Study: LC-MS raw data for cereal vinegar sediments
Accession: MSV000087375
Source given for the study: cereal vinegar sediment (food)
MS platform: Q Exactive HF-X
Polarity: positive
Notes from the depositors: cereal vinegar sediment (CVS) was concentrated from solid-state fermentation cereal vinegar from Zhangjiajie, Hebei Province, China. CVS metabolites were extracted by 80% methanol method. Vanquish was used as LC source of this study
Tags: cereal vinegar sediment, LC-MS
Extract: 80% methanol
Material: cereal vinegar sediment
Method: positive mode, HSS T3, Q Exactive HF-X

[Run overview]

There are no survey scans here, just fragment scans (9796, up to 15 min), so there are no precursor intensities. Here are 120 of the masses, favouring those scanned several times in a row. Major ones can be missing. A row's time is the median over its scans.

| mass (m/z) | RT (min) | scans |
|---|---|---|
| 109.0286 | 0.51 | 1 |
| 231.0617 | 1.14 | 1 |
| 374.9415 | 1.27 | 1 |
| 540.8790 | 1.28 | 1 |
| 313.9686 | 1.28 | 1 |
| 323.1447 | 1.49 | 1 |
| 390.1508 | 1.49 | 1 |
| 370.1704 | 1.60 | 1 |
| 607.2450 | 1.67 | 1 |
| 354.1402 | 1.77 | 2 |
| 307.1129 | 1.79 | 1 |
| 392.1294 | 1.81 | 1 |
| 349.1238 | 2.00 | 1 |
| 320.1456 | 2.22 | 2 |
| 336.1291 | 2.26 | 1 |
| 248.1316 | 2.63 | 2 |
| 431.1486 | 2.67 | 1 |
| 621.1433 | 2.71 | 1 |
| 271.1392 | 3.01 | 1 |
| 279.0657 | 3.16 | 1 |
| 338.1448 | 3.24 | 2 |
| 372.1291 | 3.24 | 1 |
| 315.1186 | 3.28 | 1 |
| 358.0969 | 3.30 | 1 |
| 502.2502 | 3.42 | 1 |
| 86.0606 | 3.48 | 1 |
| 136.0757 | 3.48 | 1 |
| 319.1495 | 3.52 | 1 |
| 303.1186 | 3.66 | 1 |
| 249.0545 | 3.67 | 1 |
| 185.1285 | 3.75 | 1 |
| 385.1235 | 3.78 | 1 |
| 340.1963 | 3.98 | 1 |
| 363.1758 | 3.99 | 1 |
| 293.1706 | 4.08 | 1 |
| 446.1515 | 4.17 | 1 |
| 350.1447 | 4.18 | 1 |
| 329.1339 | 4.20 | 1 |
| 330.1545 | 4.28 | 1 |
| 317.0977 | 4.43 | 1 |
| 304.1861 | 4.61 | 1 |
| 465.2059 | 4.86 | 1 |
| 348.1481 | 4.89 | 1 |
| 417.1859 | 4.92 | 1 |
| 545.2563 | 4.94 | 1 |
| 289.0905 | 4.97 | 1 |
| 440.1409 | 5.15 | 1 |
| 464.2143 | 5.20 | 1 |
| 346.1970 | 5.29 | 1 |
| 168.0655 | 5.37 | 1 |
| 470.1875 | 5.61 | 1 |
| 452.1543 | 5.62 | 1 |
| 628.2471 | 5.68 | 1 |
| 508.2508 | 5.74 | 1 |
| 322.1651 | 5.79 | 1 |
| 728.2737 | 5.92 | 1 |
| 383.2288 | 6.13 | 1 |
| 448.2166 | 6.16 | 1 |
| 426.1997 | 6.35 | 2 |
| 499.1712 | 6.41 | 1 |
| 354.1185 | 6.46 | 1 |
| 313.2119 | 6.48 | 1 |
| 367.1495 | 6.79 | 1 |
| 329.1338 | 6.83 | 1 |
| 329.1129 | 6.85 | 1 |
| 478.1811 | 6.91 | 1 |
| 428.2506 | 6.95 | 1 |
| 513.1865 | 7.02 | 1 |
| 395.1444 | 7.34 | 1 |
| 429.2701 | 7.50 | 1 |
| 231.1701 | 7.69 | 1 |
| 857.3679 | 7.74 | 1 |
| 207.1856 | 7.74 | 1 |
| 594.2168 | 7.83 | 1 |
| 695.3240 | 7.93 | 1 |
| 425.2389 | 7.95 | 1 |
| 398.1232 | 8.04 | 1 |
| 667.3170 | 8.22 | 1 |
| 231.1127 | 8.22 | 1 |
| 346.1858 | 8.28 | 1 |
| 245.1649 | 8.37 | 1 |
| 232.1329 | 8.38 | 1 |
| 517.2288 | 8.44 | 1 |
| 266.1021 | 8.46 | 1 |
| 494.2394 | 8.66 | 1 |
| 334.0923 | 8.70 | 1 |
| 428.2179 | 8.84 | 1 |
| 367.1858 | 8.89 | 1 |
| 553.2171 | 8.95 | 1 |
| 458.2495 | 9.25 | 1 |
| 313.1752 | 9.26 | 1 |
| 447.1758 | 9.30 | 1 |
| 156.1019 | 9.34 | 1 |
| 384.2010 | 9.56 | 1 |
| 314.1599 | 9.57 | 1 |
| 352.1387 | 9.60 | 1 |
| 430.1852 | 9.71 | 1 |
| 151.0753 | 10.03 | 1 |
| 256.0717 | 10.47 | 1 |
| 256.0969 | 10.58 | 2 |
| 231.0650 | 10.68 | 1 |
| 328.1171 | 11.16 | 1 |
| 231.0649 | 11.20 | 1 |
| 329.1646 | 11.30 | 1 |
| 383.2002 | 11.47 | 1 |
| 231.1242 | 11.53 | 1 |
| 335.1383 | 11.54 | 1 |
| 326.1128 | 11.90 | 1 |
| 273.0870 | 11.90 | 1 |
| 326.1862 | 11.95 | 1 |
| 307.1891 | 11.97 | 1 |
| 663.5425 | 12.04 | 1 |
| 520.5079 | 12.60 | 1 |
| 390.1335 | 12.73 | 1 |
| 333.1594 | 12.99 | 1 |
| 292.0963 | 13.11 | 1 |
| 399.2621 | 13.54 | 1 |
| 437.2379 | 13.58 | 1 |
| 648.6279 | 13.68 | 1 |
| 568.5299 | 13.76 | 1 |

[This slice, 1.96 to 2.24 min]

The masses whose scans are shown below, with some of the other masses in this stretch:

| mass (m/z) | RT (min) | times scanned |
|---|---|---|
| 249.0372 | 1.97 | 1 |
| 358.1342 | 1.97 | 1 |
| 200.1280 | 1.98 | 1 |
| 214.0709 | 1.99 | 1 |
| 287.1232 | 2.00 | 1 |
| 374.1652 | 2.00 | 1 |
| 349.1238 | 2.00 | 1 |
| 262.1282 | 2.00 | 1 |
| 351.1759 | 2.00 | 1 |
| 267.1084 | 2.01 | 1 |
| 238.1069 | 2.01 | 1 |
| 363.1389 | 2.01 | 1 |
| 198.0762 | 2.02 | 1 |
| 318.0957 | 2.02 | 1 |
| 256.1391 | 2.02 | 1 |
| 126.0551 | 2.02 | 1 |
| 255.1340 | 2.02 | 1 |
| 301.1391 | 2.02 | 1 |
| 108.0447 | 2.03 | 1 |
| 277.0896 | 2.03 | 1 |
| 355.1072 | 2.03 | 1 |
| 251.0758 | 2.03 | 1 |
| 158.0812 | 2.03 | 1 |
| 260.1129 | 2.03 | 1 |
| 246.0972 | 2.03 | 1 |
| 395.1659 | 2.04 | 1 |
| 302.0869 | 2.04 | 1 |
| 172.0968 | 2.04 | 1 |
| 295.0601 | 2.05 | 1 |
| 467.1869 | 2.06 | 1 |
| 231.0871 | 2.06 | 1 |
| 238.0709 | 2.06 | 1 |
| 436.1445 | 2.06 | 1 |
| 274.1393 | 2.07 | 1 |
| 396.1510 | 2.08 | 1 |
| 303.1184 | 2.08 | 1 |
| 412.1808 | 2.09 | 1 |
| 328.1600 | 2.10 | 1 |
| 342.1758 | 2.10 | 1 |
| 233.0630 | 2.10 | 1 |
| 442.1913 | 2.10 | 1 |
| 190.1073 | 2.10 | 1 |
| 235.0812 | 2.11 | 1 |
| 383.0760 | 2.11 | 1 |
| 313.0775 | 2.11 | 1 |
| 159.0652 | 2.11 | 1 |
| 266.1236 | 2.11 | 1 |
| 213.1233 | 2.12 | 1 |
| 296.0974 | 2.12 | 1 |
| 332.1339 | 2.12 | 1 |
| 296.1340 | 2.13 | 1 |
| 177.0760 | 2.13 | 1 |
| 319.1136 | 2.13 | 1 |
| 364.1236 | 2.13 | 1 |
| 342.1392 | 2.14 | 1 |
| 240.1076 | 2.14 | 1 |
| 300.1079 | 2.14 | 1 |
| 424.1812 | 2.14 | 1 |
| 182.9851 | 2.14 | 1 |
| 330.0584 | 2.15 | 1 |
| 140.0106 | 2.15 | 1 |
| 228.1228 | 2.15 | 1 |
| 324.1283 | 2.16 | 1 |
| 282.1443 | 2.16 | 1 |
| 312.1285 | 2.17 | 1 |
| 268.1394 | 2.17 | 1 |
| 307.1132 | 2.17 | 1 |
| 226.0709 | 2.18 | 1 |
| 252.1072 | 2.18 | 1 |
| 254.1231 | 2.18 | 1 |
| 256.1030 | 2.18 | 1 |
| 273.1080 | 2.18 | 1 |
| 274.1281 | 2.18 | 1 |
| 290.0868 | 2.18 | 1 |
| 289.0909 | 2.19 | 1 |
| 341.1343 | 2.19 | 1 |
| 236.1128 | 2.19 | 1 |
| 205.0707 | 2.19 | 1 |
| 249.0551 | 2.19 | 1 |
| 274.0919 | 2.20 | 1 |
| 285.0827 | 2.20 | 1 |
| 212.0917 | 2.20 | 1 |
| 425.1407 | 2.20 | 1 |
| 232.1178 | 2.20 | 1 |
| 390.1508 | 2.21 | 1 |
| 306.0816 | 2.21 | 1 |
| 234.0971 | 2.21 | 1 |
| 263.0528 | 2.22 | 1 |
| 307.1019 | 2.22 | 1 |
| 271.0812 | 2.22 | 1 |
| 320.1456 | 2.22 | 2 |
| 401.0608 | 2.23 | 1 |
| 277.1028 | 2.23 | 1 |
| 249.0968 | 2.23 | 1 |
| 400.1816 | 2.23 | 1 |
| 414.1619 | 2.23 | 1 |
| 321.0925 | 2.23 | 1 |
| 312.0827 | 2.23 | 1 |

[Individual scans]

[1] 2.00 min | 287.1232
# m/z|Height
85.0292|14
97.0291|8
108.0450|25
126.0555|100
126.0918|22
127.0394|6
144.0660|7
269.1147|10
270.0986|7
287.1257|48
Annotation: Composition C12H19N2O6+; not identified further.

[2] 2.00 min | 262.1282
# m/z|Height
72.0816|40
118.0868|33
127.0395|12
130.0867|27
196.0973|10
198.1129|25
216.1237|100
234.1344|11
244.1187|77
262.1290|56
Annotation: Composition C11H20NO6+; not identified further. Class: Carboxylic acids and derivatives.

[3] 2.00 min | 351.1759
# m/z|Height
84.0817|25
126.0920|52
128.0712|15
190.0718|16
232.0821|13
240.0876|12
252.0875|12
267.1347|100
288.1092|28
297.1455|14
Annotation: Likely formula C14H26N2O8 ([M+H]+, ion C14H27N2O8+).

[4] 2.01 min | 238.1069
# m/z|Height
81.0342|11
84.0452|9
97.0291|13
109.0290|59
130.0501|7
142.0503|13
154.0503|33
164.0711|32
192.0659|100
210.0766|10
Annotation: Likely formula C12H15NO4 ([M+H]+, ion C12H16NO4+).

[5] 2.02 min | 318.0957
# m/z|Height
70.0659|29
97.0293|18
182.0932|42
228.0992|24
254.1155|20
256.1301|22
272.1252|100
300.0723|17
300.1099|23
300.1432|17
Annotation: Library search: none. No confident formula. Low-mass fragments fit 97.0293 C5H5O2+, 70.0659 C4H8N+.

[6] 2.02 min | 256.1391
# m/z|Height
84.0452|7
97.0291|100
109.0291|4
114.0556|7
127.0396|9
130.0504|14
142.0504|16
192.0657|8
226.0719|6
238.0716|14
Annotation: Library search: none. Candidate ion formulas, none certain: C9H22NO7+ 0.66. Low-mass fragments fit 114.0556 C5H8NO2+, 97.0291 C5H5O2+, 84.0452 C4H6NO+.

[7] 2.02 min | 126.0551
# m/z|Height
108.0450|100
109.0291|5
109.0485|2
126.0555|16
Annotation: Likely formula C6H7NO2 ([M+H]+, ion C6H8NO2+).
Possible structures for C6H7NO2 [M+H]+ (probability):
0.09 6-(hydroxymethyl)pyridin-3-ol, OCc1ccc(O)cn1
0.04 3-Hydroxypyridine-2-methanol, OCc1ncccc1O
0.87 not listed

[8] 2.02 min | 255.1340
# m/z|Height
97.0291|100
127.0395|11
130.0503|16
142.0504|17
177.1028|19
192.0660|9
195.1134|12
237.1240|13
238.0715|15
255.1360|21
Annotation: Composition C12H19N2O4+; not identified further.

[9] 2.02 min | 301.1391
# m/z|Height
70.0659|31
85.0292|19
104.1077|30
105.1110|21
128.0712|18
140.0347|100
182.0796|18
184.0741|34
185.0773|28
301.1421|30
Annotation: Ion C13H21N2O6+; neutral C13H20N2O6, RDBE 5; structure open.

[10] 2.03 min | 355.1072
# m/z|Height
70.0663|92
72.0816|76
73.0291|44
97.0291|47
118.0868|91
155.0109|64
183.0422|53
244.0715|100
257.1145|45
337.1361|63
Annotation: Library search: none. No confident formula. Low-mass fragments fit 118.0868 C5H12NO2+, 97.0291 C5H5O2+, 73.0291 C3H5O2+, 72.0816 C4H10N+.

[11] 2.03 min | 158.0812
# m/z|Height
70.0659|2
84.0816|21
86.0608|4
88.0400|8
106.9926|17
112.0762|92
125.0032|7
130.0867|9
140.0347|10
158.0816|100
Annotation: Composition C7H12NO3+; not identified further.

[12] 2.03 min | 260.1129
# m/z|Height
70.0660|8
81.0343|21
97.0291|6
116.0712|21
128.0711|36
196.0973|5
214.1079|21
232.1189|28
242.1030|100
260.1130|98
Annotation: Composition C11H18NO6+; not identified further.

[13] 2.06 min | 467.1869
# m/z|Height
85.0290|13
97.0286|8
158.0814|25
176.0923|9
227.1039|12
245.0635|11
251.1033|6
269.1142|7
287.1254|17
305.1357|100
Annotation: Composition C18H31N2O12+; not identified further.

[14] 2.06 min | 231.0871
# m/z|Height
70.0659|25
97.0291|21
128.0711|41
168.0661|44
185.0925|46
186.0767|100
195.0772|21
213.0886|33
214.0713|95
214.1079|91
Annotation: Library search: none. No confident formula. Low-mass fragments fit 168.0661 C8H10NO3+, 128.0711 C6H10NO2+, 97.0291 C5H5O2+, 70.0659 C4H8N+.

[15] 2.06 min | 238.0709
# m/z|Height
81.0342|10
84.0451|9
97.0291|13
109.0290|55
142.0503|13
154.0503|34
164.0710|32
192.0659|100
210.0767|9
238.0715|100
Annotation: Composition C11H12NO5+; not identified further. Class: Carboxylic acids and derivatives.

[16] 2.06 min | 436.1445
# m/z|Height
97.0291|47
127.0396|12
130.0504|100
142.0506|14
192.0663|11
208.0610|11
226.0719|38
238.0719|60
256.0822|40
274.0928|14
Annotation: Composition C17H26NO12+; not identified further.

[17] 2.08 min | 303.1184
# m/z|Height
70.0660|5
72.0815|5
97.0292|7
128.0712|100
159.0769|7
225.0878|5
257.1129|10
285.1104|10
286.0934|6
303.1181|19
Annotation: Composition C12H19N2O7+; not identified further. Class: Carboxylic acids and derivatives.

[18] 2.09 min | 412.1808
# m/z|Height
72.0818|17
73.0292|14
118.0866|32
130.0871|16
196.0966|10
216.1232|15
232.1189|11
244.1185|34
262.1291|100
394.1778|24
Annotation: Likely formula C16H29NO11 ([M+H]+, ion C16H30NO11+).

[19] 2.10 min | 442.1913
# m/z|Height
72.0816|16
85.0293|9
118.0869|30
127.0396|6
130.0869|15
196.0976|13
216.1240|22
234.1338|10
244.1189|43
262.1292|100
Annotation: Likely formula C17H31NO12 ([M+H]+, ion C17H32NO12+).

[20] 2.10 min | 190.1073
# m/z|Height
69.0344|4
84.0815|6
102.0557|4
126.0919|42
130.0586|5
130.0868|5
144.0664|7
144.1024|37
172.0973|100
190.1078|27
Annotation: Composition C8H16NO4+; not identified further.

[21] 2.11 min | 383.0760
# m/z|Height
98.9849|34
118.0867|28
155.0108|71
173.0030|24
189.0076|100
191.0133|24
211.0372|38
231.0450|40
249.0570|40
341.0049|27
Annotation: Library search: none. No confident formula. Low-mass fragments fit 118.0867 C5H12NO2+.

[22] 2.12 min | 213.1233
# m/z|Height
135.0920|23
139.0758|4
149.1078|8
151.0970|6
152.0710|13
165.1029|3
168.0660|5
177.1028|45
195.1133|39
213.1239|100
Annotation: Composition C10H17N2O3+; not identified further.

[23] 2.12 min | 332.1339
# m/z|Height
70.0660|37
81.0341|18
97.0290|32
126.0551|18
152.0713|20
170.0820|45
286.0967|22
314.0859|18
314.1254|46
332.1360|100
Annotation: Composition C14H22NO8+; not identified further.

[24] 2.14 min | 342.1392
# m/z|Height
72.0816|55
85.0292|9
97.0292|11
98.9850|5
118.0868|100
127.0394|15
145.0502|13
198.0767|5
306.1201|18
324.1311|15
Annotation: Composition C12H24NO10+; not identified further.

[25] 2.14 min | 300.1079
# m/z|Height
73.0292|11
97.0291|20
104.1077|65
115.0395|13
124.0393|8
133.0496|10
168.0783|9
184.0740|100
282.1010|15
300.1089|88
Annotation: Level 4: C13H18NO7+.

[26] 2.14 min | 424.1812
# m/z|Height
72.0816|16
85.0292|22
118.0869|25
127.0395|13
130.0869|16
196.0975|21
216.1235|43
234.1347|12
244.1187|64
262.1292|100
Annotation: Comes out with scan 19, and the two masses fit one molecule, C17H31NO12, as [M+H]+ there and [M+H-H2O]+ here. So this ion is probably C17H30NO11+.

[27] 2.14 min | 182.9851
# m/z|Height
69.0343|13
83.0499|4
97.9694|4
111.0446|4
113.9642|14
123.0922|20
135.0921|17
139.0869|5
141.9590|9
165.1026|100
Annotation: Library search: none. No confident formula.

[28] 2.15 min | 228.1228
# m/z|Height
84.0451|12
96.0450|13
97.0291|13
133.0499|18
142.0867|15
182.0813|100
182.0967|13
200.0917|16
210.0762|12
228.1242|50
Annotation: Composition C11H18NO4+; not identified further.

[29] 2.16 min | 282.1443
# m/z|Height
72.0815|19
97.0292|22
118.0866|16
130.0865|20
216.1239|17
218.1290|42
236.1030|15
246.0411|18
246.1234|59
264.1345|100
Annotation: Best ion formula, uncertain: C13H20N3O4+. The call may need more than this one scan.

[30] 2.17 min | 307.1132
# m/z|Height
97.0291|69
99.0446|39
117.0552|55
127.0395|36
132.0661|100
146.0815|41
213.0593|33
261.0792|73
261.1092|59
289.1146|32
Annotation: Likely formula C11H18N2O8 ([M+H]+, ion C11H19N2O8+).

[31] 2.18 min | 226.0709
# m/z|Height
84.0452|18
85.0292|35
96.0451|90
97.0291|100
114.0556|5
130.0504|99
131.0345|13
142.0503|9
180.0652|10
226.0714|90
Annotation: Composition C10H12NO5+; not identified further.

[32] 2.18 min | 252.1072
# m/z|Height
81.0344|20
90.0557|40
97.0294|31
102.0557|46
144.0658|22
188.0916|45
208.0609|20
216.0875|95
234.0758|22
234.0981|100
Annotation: Likely formula C9H17NO7 ([M+H]+, ion C9H18NO7+).
Possible structures for C9H17NO7 [M+H]+ (probability):
0.08 N-(1-deoxy-fructopyranos-1-yl)-alanine betaine, CC(NCC1(O)OCC(O)C(O)C1O)C(=O)O
0.04 N-(1-Deoxy-1-fructosyl)alanine, CC(NCC1(O)OC(CO)C(O)C1O)C(=O)O
0.88 not listed

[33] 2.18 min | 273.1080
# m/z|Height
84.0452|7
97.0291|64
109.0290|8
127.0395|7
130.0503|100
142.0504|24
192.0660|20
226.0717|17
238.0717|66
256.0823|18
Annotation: Composition C11H17N2O6+; not identified further.

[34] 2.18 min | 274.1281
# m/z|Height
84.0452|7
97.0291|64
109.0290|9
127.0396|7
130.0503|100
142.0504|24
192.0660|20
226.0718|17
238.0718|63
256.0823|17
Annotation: Best ion formula, uncertain: C12H20NO6+.

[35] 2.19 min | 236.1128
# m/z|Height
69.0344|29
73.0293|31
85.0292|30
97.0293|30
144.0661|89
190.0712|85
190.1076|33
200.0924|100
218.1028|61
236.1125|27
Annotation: Likely formula C9H17NO6 ([M+H]+, ion C9H18NO6+).

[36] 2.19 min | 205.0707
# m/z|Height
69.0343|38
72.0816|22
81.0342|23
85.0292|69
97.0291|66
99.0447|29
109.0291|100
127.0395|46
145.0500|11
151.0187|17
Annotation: Composition C8H13O6+; not identified further.

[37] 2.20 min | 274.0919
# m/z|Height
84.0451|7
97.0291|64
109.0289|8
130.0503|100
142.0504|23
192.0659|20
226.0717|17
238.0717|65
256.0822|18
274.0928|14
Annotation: Composition C11H16NO7+; not identified further.

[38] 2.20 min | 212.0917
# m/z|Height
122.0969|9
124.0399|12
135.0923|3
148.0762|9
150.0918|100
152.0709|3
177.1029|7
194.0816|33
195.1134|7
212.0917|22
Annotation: Composition C10H14NO4+; not identified further.

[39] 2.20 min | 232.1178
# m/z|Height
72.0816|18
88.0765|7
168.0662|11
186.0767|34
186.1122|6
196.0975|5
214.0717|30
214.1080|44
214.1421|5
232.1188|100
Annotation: Composition C10H18NO5+; not identified further.

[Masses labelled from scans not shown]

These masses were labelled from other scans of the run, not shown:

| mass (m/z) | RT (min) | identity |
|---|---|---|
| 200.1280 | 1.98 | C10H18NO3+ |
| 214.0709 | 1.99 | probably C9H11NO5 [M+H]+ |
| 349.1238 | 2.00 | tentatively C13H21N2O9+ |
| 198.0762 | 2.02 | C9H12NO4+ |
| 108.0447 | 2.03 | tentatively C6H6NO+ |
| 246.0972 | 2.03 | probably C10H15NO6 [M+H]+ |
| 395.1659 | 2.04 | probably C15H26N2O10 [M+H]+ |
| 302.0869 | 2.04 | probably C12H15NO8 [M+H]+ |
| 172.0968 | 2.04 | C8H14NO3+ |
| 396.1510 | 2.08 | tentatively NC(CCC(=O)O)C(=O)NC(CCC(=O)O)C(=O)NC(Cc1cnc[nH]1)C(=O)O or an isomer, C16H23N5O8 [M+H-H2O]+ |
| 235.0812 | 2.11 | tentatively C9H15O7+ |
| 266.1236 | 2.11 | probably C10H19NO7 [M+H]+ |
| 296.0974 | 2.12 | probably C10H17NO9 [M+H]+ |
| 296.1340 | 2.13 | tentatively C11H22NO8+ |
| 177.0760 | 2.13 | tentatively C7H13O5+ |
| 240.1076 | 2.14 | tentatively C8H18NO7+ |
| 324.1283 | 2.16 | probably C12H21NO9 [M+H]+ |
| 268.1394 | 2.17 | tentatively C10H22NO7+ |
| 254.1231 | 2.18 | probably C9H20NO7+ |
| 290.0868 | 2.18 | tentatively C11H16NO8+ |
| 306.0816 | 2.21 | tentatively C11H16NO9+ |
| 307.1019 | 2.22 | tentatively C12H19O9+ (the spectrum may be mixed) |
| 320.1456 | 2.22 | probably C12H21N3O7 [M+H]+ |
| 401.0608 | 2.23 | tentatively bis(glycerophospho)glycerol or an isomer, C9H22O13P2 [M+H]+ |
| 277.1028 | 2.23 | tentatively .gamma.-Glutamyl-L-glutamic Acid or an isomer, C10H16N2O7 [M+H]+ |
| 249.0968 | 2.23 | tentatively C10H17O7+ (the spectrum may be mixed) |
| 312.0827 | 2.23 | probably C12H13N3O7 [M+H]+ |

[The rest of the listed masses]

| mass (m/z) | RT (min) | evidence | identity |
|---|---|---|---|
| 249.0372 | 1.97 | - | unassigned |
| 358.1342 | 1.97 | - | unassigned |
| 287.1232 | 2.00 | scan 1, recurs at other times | C12H19N2O6+ (perhaps background, or a peak's tail) |
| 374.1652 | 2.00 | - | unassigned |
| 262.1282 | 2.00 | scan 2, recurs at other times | C11H20NO6+ (perhaps background, or a peak's tail) |
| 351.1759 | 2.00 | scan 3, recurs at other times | probably C14H26N2O8 [M+H]+ (perhaps background, or a peak's tail) |
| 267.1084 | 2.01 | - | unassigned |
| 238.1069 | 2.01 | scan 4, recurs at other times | probably C12H15NO4 [M+H]+ (perhaps background, or a peak's tail) |
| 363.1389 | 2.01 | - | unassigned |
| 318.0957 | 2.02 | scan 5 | unassigned |
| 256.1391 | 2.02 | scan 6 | unassigned |
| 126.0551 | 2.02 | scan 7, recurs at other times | probably C6H7NO2 [M+H]+ (perhaps background, or a peak's tail) |
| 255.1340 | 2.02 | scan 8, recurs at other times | C12H19N2O4+ (perhaps background, or a peak's tail) |
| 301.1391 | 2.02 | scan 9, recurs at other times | C13H21N2O6+ (perhaps background, or a peak's tail) |
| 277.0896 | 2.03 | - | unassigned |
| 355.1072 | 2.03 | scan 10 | unassigned |
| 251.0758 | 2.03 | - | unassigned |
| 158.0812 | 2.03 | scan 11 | C7H12NO3+ |
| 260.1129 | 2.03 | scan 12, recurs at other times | C11H18NO6+ (perhaps background, or a peak's tail) |
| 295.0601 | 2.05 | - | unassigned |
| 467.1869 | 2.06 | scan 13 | C18H31N2O12+ |
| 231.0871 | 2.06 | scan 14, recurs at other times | unassigned (perhaps background, or a peak's tail) |
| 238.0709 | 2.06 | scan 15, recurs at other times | C11H12NO5+ (perhaps background, or a peak's tail) |
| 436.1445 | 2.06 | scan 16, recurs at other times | C17H26NO12+ (perhaps background, or a peak's tail) |
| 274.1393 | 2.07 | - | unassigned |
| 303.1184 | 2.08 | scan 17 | C12H19N2O7+ |
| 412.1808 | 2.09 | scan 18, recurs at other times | probably C16H29NO11 [M+H]+ (perhaps background, or a peak's tail) |
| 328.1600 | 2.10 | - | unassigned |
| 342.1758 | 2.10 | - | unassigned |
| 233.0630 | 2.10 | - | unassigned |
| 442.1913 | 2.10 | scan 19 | probably C17H31NO12 [M+H]+ |
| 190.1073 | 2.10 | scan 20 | C8H16NO4+ |
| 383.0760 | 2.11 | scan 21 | unassigned |
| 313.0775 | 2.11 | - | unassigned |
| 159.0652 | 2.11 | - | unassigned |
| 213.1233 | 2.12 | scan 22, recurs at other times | C10H17N2O3+ (perhaps background, or a peak's tail) |
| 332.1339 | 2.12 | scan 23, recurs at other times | C14H22NO8+ (perhaps background, or a peak's tail) |
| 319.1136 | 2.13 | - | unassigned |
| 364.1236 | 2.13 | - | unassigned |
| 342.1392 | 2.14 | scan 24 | C12H24NO10+ |
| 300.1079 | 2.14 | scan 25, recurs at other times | C13H18NO7+ (perhaps background, or a peak's tail) |
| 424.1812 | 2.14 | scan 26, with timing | probably [M+H-H2O]+ of the molecule that gives 442.1913 (C17H31NO12) |
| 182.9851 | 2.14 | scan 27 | unassigned |
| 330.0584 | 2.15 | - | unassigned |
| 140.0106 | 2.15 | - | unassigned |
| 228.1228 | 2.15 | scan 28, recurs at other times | C11H18NO4+ (perhaps background, or a peak's tail) |
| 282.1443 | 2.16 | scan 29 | tentatively C13H20N3O4+ |
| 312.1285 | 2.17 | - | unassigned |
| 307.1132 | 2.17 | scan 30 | probably C11H18N2O8 [M+H]+ |
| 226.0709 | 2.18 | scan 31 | C10H12NO5+ |
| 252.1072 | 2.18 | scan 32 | probably C9H17NO7 [M+H]+ |
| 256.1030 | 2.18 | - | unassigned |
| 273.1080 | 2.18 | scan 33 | C11H17N2O6+ |
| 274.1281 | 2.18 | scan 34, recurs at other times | tentatively C12H20NO6+ (perhaps background, or a peak's tail) |
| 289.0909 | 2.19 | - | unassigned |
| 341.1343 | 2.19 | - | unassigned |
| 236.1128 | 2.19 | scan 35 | probably C9H17NO6 [M+H]+ |
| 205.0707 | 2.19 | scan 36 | C8H13O6+ |
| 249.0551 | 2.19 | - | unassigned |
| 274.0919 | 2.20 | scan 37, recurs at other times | C11H16NO7+ (perhaps background, or a peak's tail) |
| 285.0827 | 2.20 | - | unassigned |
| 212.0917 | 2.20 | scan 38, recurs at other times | C10H14NO4+ (perhaps background, or a peak's tail) |
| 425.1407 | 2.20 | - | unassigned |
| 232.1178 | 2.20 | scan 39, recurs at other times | C10H18NO5+ (perhaps background, or a peak's tail) |
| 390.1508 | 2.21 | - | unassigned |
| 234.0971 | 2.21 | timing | probably [M+H-H2O]+ of the molecule that gives 252.1072 (C9H17NO7) |
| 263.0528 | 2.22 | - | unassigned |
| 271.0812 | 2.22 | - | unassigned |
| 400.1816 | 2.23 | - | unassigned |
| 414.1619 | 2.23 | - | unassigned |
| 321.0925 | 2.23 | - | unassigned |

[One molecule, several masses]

- At 2.10 min, 2 masses probably come from one molecule, C17H31NO12: 442.1913 [M+H]+ and 424.1812 [M+H-H2O]+.
- At 2.18 min, 2 masses probably come from one molecule, C9H17NO7: 252.1072 [M+H]+ and 234.0971 [M+H-H2O]+.